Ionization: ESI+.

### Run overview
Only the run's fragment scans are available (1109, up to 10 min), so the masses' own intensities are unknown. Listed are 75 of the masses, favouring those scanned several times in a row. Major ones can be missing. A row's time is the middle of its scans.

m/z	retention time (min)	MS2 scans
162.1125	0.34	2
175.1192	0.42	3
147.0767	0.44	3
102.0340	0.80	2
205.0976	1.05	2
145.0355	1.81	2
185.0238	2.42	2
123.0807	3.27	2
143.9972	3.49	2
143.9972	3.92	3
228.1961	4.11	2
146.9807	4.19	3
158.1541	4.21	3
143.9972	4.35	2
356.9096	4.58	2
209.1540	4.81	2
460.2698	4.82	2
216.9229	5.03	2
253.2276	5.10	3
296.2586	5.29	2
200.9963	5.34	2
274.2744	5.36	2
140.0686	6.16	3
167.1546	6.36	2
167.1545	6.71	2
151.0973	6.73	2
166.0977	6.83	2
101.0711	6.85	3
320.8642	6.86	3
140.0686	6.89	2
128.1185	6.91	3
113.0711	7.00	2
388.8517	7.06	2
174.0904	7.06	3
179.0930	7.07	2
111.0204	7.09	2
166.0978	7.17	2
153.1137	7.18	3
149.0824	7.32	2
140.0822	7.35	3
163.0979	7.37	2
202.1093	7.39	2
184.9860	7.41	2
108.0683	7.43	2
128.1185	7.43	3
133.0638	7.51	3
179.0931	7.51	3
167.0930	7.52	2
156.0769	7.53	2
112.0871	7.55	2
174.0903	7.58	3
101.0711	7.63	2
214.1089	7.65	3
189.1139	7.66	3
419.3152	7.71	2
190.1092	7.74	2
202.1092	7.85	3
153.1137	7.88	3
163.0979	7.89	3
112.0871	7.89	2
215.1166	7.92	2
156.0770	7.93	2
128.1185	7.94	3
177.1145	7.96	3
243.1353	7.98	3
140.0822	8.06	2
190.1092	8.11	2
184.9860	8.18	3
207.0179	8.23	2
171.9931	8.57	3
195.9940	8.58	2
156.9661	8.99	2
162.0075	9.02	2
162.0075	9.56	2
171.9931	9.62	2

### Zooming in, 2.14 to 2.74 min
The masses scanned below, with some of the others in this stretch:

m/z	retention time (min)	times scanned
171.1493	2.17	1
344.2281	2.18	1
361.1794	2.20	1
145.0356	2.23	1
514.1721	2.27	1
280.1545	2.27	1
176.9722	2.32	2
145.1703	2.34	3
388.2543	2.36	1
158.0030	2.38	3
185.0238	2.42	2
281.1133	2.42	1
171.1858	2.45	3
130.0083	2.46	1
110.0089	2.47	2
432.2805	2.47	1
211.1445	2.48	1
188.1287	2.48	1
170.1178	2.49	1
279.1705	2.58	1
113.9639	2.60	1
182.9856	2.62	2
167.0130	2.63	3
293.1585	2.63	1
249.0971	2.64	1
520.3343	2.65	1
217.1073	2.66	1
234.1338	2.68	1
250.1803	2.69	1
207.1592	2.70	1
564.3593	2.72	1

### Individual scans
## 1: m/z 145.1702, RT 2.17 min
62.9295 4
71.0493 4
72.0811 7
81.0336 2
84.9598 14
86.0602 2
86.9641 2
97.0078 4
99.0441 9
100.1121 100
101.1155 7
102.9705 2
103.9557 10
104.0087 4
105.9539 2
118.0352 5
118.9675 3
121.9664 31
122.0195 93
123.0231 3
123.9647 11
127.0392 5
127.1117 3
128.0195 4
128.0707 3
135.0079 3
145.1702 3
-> C8H21N2+; most likely C8H20N2 as [M+H]+. No structure assigned. Some main peaks are unassigned, so the spectrum may be mixed.

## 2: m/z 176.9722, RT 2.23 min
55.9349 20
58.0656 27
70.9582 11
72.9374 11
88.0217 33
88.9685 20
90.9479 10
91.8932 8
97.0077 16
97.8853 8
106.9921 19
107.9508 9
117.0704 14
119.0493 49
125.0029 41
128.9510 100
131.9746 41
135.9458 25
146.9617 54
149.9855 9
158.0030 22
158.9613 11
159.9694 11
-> Reads as iron adduct ion (FeC3H7NO4+).

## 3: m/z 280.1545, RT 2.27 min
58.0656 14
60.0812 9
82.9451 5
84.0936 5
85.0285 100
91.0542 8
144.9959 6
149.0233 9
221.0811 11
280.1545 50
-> The ion is C15H22NO4+. Likely class: Fatty Acyls.
Assigned peaks:
- 280.1545 precursor
- 221.0811 C12H13O4+ loss of C3H9N
- 149.0233 C8H5O3+
- 91.0542 C7H7+
- 85.0285 C4H5O2+
- 60.0812 C3H10N+
- 58.0656 C3H8N+

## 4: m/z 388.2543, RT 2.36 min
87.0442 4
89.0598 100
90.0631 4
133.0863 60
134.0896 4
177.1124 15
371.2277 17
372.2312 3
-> [M+NH4]+ of C16H34O9: Octaethylene glycol, OCCOCCOCCOCCOCCOCCOCCOCCO. Likely class: Organooxygen compounds.
Chance of each structure for C16H34O9 [M+NH4]+:
- Octaethylene glycol, OCCOCCOCCOCCOCCOCCOCCOCCO (90%)
- none of these (10%)
Assigned peaks:
- 371.2277 C16H35O9+ loss of NH3
- 177.1124 C8H17O4+ (*CCOCCOCCOCCO)
- 133.0863 C6H13O3+ (*CCOCCOCCO)
- 89.0598 C4H9O2+ (*CCOCCO)

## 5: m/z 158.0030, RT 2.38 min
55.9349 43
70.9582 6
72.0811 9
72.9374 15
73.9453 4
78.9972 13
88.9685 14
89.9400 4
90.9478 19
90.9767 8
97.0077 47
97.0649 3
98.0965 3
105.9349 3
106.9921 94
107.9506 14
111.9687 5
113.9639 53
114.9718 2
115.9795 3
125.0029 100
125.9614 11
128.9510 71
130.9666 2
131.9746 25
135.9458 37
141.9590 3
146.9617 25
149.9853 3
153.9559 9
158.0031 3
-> Likely inorganic or metal-containing ion. This scan alone may not settle the call.

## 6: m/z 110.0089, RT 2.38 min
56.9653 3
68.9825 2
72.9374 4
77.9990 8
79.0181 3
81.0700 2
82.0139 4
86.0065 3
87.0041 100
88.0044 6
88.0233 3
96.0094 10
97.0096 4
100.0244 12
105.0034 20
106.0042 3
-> Reads as magnesium adduct ion (MgC3H4NO2+).

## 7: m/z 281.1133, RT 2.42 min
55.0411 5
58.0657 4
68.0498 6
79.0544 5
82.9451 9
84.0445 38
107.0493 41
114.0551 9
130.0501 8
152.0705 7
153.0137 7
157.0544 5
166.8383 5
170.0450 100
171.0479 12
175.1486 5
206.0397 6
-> C13H17N2O5+; most likely C13H16N2O5 as [M+H]+. No structure assigned. Likely class: Carboxylic acids and derivatives.
Chance of each structure for C13H16N2O5 [M+H]+:
- 5-amino-5-oxo-2-[(2-phenoxyacetyl)amino]pentanoic acid, NC(=O)CCC(NC(=O)COc1ccccc1)C(=O)O (in silico) (22%)
- none of these (78%)
Assigned peaks:
- 170.0450 C7H8NO4+
- 152.0705 C8H10NO2+
- 130.0501 C5H8NO3+
- 114.0551 C5H8NO2+
- 107.0493 C7H7O+
- 84.0445 C4H6NO+
- 79.0544 C6H7+
- 68.0498 C4H6N+
- 58.0657 C3H8N+

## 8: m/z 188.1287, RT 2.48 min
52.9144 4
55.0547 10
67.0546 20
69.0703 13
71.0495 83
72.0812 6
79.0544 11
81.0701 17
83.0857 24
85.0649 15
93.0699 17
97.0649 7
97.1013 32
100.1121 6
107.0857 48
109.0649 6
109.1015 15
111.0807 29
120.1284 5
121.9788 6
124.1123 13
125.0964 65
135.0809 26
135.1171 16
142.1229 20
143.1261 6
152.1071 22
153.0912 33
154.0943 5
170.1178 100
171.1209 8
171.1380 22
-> The ion is C9H18NO3+.
Chance of each structure for C9H17NO3 [M+H]+:
- 9-amino-9-oxononanoic acid, NC(=O)CCCCCCCC(=O)O (6%)
- 8-amino-7-oxononanoic acid, CC(N)C(=O)CCCCCC(=O)O (4%)
- none of these (90%)
Assigned peaks:
- 170.1178 C9H16NO2+ loss of H2O
- 153.0912 C9H13O2+ loss of H2O + NH3
- 152.1071 C9H14NO+ loss of 2 H2O
- 142.1229 C8H16NO+ loss of CH2O2
- 135.0809 C9H11O+ loss of 2 H2O + NH3
- 125.0964 C8H13O+ loss of CH5NO2
- 124.1123 C8H14N+ loss of CH2O2 + H2O
- 111.0807 C7H11O+ loss of C2H7NO2
- 109.1015 C8H13+ loss of CH5NO3
- 109.0649 C7H9O+
- 107.0857 C8H11+
- 100.1121 C6H14N+ loss of C3H4O3
- 97.1013 C7H13+ loss of C2H5NO3
- 97.0649 C6H9O+ loss of C3H9NO2
- 93.0699 C7H9+
- 85.0649 C5H9O+
- 83.0857 C6H11+
- 81.0701 C6H9+
- 79.0544 C6H7+
- 72.0812 C4H10N+
- 71.0495 C4H7O+
- 69.0703 C5H9+
- 67.0546 C5H7+
- 55.0547 C4H7+

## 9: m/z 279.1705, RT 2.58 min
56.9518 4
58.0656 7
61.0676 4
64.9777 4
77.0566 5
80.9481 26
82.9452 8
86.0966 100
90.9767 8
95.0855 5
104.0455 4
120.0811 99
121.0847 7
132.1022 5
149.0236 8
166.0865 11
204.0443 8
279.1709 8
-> Tentatively H-Leu-Phe-OH, CC(C)CC(N)C(=O)NC(Cc1ccccc1)C(=O)O or a related isomer (C15H22N2O3, [M+H]+). Likely class: Carboxylic acids and derivatives.
Assigned peaks:
- 279.1709 precursor
- 166.0865 C9H12NO2+
- 149.0236 C8H5O3+
- 132.1022 C6H14NO2+
- 120.0811 C8H10N+
- 95.0855 C7H11+
- 86.0966 C5H12N+
- 58.0656 C3H8N+

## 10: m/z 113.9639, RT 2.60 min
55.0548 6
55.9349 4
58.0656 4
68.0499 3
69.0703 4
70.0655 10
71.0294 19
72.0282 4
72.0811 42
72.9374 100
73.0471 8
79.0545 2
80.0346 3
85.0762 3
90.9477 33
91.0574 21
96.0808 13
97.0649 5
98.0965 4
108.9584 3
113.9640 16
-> Reads as iron adduct ion (FeC2H4NO+).

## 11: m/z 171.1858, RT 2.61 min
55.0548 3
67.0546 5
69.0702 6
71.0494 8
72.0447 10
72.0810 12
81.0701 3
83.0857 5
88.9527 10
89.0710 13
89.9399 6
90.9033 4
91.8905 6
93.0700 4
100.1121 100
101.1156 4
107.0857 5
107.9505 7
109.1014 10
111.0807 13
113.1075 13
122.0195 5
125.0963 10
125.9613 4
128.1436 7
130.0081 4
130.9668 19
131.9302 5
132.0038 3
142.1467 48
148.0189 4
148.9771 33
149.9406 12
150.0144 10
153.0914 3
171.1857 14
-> C10H23N2+; most likely C10H22N2 as [M+H]+. No structure assigned.
Chance of each structure for C10H22N2 [M+H]+:
- N,N,N',N'-tetraethylethene-1,2-diamine, CCN(C=CN(CC)CC)CC (17%)
- none of these (83%)
Assigned peaks:
- 171.1857 precursor
- 128.1436 C8H18N+ loss of C2H5N
- 113.1075 C6H13N2+ loss of C4H10
- 100.1121 C6H14N+ loss of C4H9N
- 93.0700 C7H9+
- 83.0857 C6H11+ loss of C4H12N2
- 72.0810 C4H10N+ loss of C6H13N
- 69.0702 C5H9+
- 67.0546 C5H7+

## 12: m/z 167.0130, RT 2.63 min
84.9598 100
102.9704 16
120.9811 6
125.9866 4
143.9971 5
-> Likely inorganic or metal-containing ion.

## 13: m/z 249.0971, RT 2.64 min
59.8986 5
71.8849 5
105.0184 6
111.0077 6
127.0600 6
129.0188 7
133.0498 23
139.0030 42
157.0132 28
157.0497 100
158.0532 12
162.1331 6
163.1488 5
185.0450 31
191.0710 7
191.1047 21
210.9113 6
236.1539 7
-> C10H17O7+; most likely C10H16O7 as [M+H]+. No structure assigned. Likely class: Carboxylic acids and derivatives.
Assigned peaks:
- 185.0450 C8H9O5+
- 157.0497 C7H9O4+ loss of C3H8O3
- 133.0498 C5H9O4+
- 129.0188 C5H5O4+
- 111.0077 C5H3O3+
- 105.0184 C3H5O4+

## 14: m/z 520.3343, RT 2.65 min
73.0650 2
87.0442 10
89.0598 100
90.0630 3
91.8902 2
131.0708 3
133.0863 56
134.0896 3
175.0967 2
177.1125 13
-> [M+NH4]+ of undecaethylene glycol (C22H46O12); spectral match. O(CCO)CCOCCOCCOCCOCCOCCOCCOCCOCCOCCO. Belongs to Organooxygen compounds.
Assigned peaks:
- 177.1125 C8H17O4+ (*CCOCCOCCOCCO)
- 175.0967 C8H15O4+
- 133.0863 C6H13O3+ (*CCOCCOCCO)
- 131.0708 C6H11O3+
- 89.0598 C4H9O2+ (*CCOCCO)
- 87.0442 C4H7O2+
- 73.0650 C4H9O+

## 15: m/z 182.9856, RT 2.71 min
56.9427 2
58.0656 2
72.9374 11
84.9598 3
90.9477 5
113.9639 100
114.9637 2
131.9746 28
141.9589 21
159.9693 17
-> Likely inorganic or metal-containing ion.

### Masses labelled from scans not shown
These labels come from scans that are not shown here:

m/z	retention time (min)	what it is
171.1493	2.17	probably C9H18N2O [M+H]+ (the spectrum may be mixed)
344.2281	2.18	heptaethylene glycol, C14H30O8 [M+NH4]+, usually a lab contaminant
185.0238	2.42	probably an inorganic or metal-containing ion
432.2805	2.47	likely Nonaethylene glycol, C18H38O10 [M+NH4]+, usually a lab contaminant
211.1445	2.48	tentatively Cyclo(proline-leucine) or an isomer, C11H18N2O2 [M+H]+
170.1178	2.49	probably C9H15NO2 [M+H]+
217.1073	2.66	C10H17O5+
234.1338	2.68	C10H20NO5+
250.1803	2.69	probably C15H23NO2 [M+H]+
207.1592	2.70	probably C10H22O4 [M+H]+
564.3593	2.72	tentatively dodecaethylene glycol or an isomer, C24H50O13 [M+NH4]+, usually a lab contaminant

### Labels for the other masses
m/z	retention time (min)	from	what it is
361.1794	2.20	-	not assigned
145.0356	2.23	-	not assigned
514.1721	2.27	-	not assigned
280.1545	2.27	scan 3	C15H22NO4+
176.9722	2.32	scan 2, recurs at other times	probably an iron adduct ion (perhaps background, or a peak's tail)
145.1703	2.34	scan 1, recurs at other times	probably C8H20N2 [M+H]+ (the spectrum may be mixed) (perhaps background, or a peak's tail)
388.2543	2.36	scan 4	Octaethylene glycol, C16H34O9 [M+NH4]+, usually a lab contaminant
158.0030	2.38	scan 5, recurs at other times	probably an inorganic or metal-containing ion (perhaps background, or a peak's tail)
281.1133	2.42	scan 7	probably C13H16N2O5 [M+H]+
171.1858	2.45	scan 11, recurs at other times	probably C10H22N2 [M+H]+ (perhaps background, or a peak's tail)
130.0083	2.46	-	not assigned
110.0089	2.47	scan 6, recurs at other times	probably a magnesium adduct ion (perhaps background, or a peak's tail)
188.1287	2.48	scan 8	C9H18NO3+
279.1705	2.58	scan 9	tentatively H-Leu-Phe-OH or an isomer, C15H22N2O3 [M+H]+
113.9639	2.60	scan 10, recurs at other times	probably an iron adduct ion (perhaps background, or a peak's tail)
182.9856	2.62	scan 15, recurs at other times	probably an inorganic or metal-containing ion (perhaps background, or a peak's tail)
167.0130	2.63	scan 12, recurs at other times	probably an inorganic or metal-containing ion (perhaps background, or a peak's tail)
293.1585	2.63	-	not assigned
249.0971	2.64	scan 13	probably C10H16O7 [M+H]+
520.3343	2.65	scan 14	putatively undecaethylene glycol, C22H46O12 [M+NH4]+, usually a lab contaminant